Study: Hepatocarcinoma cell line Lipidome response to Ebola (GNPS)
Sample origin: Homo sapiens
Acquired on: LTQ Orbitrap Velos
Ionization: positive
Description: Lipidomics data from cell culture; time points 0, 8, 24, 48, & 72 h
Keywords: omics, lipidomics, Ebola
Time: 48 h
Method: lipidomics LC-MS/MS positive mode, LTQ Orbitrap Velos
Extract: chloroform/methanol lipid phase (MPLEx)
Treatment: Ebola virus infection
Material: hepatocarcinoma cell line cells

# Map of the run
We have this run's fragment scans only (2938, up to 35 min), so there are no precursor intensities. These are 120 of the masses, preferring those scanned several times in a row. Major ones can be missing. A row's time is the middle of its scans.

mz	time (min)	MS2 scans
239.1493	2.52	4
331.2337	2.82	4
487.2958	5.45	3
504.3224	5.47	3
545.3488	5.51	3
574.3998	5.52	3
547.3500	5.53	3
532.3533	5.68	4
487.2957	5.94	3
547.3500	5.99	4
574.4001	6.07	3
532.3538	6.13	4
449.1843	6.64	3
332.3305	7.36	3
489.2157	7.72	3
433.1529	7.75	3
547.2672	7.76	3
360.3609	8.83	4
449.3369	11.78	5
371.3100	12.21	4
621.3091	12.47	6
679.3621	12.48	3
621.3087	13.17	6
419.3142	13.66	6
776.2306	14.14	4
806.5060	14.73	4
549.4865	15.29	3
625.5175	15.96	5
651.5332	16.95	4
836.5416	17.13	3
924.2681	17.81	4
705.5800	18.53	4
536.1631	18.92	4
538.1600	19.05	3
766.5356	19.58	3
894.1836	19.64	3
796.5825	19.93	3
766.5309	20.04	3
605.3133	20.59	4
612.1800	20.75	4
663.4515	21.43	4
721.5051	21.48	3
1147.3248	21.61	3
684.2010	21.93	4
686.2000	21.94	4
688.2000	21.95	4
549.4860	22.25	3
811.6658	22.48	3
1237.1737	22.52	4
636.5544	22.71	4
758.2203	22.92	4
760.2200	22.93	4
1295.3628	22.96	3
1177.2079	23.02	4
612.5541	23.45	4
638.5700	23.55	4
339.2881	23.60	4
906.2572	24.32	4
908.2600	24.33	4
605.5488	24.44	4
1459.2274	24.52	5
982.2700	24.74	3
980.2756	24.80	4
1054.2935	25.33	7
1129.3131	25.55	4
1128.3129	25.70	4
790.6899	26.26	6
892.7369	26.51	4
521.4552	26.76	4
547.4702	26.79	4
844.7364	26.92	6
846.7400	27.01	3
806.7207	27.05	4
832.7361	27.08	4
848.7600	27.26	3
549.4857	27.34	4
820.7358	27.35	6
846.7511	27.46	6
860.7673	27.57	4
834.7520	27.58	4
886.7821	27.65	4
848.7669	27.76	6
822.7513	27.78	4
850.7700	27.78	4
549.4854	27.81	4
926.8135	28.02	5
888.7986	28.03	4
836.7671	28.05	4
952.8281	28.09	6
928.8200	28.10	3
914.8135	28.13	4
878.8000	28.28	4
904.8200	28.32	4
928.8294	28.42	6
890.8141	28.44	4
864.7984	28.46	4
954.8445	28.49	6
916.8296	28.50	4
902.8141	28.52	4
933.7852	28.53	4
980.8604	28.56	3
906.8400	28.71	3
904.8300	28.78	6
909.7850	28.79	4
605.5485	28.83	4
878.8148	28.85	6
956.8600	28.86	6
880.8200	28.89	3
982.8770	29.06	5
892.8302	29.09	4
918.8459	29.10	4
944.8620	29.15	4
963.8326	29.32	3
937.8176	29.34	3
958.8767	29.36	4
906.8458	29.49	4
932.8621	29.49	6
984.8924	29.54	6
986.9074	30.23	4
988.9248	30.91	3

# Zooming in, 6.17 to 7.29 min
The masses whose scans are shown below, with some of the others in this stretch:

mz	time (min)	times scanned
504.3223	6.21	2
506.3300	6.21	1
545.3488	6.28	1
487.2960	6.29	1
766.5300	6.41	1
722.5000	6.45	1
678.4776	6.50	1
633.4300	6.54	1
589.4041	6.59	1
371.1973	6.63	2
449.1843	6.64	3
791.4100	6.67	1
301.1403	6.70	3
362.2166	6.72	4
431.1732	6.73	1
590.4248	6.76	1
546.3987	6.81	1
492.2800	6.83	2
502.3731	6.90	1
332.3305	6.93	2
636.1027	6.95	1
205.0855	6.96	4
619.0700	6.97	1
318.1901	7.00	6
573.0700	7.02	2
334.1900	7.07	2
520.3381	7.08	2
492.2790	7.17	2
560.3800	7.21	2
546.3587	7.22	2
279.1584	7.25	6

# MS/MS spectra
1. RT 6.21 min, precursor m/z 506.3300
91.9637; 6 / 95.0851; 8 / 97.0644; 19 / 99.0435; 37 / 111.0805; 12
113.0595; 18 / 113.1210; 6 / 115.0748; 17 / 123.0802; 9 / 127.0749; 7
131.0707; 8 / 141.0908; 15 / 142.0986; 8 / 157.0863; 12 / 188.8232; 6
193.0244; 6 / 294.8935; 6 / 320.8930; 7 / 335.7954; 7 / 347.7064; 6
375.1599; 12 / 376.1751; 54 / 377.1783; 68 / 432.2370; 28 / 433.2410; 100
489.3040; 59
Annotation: Mass differences fit NH3 to 489.3040. By mass alone: 157.0863 C8H13O3+, 141.0908 C8H13O2+, 113.0595 C6H9O2+, 111.0805 C7H11O+, 97.0644 C6H9O+. Candidate ion formulas, none certain: C29H48NO4S+, score 0.13.

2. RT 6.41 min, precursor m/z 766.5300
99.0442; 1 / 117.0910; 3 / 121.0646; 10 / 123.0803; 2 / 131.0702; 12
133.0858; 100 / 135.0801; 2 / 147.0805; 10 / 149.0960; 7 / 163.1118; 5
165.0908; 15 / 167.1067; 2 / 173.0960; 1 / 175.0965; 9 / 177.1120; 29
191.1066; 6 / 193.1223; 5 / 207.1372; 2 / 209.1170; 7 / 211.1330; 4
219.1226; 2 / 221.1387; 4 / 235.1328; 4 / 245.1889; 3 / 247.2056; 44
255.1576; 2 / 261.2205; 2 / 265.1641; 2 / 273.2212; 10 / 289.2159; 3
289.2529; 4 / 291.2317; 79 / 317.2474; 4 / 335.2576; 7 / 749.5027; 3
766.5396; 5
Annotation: Assigned product ions: 291.2317 C19H31O2+, 247.2056 C17H27O+, 133.0858 C6H13O3+. [M+NH4]+ of C39H72O13; a weak lead is CCCCCCCCCc1ccc(OCCOCCOCCOCCOCCOCCOCCOCCOCCOCCOCCOCCO)cc1 or something close to it.
Structure candidates for C39H72O13 [M+NH4]+, most likely first: 0.36 CCCCCCCCCc1ccc(OCCOCCOCCOCCOCCOCCOCCOCCOCCOCCOCCOCCO)cc1 | 0.04 CCC(C)CCC(CC)c1ccc(OCCOCCOCCOCCOCCOCCOCCOCCOCCOCCOCCOCCO)cc1 | 0.03 CCCCCCC(C)(C)c1ccc(OCCOCCOCCOCCOCCOCCOCCOCCOCCOCCOCCOCCO)cc1 | 0.57 other

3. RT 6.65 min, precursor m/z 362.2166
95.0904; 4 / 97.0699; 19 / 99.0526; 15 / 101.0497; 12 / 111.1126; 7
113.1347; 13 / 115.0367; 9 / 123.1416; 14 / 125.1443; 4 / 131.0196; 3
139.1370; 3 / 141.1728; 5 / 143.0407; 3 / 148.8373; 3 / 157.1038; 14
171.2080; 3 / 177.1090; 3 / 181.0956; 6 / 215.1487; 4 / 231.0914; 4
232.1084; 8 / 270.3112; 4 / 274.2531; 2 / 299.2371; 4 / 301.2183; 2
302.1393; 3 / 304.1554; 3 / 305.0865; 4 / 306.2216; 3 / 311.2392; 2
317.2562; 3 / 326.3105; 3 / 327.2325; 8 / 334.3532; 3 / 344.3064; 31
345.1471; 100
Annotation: The ion is C17H32NO7+. A better scan would help confirm this. Much of the strong signal is not assigned to this ion.

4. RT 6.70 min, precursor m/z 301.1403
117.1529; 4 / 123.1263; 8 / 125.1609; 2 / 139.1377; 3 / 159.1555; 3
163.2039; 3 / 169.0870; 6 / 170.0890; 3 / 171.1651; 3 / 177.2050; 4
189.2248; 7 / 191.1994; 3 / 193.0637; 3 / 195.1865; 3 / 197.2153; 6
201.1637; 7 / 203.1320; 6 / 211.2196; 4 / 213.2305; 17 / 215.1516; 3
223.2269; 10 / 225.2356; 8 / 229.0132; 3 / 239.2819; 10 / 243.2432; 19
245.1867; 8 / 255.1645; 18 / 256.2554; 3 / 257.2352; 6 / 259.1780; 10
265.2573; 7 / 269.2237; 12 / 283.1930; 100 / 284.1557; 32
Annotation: Best ion formula, uncertain: C16H22NaO4+. Another ion of the same compound would help confirm this. Much of the strong signal is not assigned to this ion.

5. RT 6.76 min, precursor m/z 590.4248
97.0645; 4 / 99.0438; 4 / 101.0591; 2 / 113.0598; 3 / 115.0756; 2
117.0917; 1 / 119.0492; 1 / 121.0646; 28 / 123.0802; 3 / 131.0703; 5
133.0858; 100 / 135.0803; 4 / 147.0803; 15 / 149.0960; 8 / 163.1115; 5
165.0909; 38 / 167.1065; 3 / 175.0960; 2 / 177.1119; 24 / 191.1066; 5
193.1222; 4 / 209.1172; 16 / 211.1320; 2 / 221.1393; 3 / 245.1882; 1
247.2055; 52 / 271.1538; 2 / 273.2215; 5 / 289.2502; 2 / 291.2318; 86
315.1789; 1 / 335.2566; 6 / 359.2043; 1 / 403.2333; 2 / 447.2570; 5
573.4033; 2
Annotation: [M+NH4]+ of C31H56O9; a weak lead is CCCCCCCCCc1ccc(OCCOCCOCCOCCOCCOCCOCCOCCO)cc1 or something close to it.
Structure candidates for C31H56O9 [M+NH4]+, most likely first: 0.32 CCCCCCCCCc1ccc(OCCOCCOCCOCCOCCOCCOCCOCCO)cc1 | 0.06 CCCCCCC(C)(C)c1ccc(OCCOCCOCCOCCOCCOCCOCCOCCO)cc1 | 0.04 CCC(C)CCC(CC)c1ccc(OCCOCCOCCOCCOCCOCCOCCOCCO)cc1 | 0.04 CCCCC(CCCC)c1ccc(OCCOCCOCCOCCOCCOCCOCCOCCO)cc1 | 0.03 CCCCCC(C)(CC)c1ccc(OCCOCCOCCOCCOCCOCCOCCOCCO)cc1 | 0.51 other

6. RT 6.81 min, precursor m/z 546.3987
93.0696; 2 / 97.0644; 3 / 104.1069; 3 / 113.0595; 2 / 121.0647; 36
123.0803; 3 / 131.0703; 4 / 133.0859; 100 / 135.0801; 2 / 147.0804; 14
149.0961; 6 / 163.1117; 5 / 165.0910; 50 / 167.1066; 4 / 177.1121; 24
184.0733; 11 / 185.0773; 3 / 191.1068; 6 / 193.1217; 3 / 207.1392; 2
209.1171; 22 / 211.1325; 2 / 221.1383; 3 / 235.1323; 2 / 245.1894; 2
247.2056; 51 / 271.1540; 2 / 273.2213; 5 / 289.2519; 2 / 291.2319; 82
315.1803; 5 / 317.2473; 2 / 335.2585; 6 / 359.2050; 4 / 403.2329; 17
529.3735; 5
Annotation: [M+NH4]+ of C29H52O8; a weak lead is CCCCCCCCCc1ccc(OCCOCCOCCOCCOCCOCCOCCO)cc1 or something close to it.
Structure candidates for C29H52O8 [M+NH4]+, most likely first: 0.21 CCCCCCCCCc1ccc(OCCOCCOCCOCCOCCOCCOCCO)cc1 | 0.17 CCCCCCC(C)(C)c1ccc(OCCOCCOCCOCCOCCOCCOCCO)cc1 | 0.62 other

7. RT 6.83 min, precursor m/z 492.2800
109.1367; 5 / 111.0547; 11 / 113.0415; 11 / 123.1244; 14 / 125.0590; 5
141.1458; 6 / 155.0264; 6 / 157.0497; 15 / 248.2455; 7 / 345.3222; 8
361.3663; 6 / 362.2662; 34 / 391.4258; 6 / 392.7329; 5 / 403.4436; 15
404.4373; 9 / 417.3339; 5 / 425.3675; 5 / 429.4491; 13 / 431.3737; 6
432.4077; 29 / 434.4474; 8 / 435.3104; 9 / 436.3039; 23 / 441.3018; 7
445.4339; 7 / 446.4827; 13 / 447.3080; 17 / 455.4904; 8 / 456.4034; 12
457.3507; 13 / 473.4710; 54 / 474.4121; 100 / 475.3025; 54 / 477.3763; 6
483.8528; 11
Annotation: The ion is C23H42NO10+. A better scan would help confirm this. Much of the strong signal is not assigned to this ion.

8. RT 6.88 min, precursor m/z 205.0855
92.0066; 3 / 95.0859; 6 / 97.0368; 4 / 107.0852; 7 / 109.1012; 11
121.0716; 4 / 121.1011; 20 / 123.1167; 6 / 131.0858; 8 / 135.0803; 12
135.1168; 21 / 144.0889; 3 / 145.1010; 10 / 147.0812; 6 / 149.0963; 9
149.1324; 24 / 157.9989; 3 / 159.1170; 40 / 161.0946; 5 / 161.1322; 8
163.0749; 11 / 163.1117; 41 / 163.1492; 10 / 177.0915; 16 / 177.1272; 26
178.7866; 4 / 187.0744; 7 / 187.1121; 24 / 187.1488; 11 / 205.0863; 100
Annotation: Mass differences fit H2O to 187.0744, CO to 177.0915, C2H2O to 163.0749, C2H2O3 to 131.0858. Best ion formula, uncertain: C12H13O3+. A better scan would help confirm this.

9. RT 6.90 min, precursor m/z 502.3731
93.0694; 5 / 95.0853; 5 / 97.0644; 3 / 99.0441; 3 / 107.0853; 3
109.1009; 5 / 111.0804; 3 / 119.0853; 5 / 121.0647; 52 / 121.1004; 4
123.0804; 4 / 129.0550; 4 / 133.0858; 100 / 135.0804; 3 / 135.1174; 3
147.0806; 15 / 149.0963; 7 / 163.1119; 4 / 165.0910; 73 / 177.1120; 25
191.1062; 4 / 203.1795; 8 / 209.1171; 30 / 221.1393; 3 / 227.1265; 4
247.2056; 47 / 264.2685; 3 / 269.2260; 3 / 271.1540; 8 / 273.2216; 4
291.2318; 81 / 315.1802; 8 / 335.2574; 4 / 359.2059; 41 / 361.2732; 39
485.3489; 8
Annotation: [M+NH4]+ of C27H48O7; a weak lead is CCCCCCCCCc1ccc(OCCOCCOCCOCCOCCOCCO)cc1 or something close to it. Class: Benzene and substituted derivatives.
Structure candidates for C27H48O7 [M+NH4]+, most likely first: 0.37 CCCCCCCCCc1ccc(OCCOCCOCCOCCOCCOCCO)cc1 | 0.29 CCCCCCC(C)(C)c1ccc(OCCOCCOCCOCCOCCOCCO)cc1 | 0.04 CCC(C)CCC(CC)c1ccc(OCCOCCOCCOCCOCCOCCO)cc1 | 0.30 other

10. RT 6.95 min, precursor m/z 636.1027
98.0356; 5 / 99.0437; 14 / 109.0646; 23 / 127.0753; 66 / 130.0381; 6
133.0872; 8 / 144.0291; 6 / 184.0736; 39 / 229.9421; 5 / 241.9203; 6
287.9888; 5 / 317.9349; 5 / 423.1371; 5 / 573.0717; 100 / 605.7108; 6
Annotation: By mass alone: 144.0291 C5H6NO4+, 127.0753 C7H11O2+, 109.0646 C7H9O+, 99.0437 C5H7O2+.

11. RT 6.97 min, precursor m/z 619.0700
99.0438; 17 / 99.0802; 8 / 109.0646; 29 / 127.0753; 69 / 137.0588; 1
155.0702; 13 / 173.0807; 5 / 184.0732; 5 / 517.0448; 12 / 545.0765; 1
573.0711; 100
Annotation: By mass alone: 155.0702 C8H11O3+, 127.0753 C7H11O2+, 109.0646 C7H9O+, 99.0802 C6H11O+, 99.0438 C5H7O2+.

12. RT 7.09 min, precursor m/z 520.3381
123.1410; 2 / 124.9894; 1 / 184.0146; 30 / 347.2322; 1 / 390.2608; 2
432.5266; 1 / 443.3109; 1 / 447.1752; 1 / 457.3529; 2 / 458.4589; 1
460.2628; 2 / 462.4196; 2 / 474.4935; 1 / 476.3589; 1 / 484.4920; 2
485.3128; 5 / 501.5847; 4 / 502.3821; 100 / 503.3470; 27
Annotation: The ion is C26H51NO7P+. A better scan would help confirm this. Much of the strong signal is not assigned to this ion.

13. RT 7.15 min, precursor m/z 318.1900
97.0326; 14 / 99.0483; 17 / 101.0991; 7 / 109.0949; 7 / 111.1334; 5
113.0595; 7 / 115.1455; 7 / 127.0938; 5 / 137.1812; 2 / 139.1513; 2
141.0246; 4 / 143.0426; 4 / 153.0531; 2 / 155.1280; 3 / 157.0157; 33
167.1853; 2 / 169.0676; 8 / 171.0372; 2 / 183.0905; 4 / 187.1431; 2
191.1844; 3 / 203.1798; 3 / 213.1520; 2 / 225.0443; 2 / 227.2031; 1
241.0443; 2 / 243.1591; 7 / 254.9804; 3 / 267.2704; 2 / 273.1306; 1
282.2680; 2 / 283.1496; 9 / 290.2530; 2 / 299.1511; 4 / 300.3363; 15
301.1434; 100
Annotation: The ion is C15H28NO6+. A better scan would help confirm this. Much of the strong signal is not assigned to this ion.

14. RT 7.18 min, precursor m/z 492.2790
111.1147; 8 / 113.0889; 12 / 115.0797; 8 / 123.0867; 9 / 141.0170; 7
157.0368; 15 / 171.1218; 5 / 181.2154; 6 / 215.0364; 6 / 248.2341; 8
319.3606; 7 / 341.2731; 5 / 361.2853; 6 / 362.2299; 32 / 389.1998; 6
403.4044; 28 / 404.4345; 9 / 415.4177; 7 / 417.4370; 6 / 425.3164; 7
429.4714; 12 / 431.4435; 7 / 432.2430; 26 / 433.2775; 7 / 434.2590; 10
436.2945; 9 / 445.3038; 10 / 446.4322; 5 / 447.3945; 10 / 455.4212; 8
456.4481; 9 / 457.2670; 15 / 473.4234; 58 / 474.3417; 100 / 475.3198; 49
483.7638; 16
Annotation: The ion is C23H42NO10+. A better scan would help confirm this. Much of the strong signal is not assigned to this ion.

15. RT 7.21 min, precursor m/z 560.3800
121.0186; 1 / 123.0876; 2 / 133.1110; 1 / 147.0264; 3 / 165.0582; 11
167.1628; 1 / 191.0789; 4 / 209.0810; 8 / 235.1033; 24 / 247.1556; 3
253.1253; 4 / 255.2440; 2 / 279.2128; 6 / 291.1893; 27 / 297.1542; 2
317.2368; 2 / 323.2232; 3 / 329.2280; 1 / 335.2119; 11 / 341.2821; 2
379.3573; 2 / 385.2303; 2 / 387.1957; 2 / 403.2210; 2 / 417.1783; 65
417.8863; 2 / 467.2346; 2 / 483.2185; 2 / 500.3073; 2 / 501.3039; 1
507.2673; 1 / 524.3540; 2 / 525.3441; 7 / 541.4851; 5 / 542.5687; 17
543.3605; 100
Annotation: Best ion formula, uncertain: C29H54NO9+. A better scan would help confirm this.

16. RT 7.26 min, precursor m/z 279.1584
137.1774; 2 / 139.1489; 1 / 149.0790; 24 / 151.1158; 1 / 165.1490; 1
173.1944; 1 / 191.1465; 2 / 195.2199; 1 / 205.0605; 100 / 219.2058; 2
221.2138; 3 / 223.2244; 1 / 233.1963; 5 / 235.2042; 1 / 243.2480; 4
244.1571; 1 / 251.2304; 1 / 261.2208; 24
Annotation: The ion is C16H23O4+. A better scan would help confirm this. Much of the strong signal is not assigned to this ion.

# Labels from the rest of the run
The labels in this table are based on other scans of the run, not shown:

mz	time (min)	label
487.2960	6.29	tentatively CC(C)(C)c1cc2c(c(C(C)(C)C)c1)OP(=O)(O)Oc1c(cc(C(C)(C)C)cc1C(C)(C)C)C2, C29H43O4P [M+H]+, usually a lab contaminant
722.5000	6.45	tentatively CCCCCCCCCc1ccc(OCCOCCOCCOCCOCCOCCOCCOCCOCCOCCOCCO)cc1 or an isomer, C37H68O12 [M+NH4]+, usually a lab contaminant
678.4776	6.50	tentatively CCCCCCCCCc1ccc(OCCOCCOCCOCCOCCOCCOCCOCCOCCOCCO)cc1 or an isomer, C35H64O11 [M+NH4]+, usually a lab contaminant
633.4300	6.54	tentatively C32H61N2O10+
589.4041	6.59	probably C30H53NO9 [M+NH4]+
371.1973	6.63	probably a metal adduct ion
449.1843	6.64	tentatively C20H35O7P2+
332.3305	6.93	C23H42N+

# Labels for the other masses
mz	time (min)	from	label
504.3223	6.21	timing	probably [M+NH4]+ of the molecule that gives 487.2960 (C29H43O4P), usually a lab contaminant
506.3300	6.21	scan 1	no label
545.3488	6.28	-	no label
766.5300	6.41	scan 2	tentatively CCCCCCCCCc1ccc(OCCOCCOCCOCCOCCOCCOCCOCCOCCOCCOCCOCCO)cc1 or an isomer, C39H72O13 [M+NH4]+, usually a lab contaminant
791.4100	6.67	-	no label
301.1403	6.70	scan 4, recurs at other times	tentatively C16H22NaO4+ (the spectrum may be mixed) (perhaps background, or a peak's tail)
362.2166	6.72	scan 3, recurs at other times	probably C17H32NO7+ (the spectrum may be mixed) (perhaps background, or a peak's tail)
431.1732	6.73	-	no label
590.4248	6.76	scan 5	tentatively CCCCCCCCCc1ccc(OCCOCCOCCOCCOCCOCCOCCOCCO)cc1 or an isomer, C31H56O9 [M+NH4]+, usually a lab contaminant
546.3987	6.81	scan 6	tentatively CCCCCCCCCc1ccc(OCCOCCOCCOCCOCCOCCOCCO)cc1 or an isomer, C29H52O8 [M+NH4]+, usually a lab contaminant
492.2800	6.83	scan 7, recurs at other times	probably C23H42NO10+ (the spectrum may be mixed) (perhaps background, or a peak's tail)
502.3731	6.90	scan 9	tentatively CCCCCCCCCc1ccc(OCCOCCOCCOCCOCCOCCO)cc1 or an isomer, C27H48O7 [M+NH4]+, usually a lab contaminant
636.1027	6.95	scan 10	no label
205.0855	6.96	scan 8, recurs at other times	tentatively C12H13O3+ (perhaps background, or a peak's tail)
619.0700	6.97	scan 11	no label
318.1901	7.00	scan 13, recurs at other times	probably C15H28NO6+ (the spectrum may be mixed) (perhaps background, or a peak's tail)
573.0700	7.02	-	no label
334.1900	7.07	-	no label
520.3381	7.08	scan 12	probably C26H51NO7P+ (the spectrum may be mixed)
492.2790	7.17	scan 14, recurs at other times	probably C23H42NO10+ (the spectrum may be mixed) (perhaps background, or a peak's tail)
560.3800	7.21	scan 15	tentatively C29H54NO9+
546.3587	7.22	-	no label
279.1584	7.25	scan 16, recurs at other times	probably C16H23O4+ (the spectrum may be mixed) (perhaps background, or a peak's tail)

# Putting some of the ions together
- At 6.29 min, 2 masses probably come from one molecule, tentatively CC(C)(C)c1cc2c(c(C(C)(C)C)c1)OP(=O)(O)Oc1c(cc(C(C)(C)C)cc1C(C)(C)C)C2 (C29H43O4P), usually a lab contaminant: 487.2960 [M+H]+ and 504.3223 [M+NH4]+.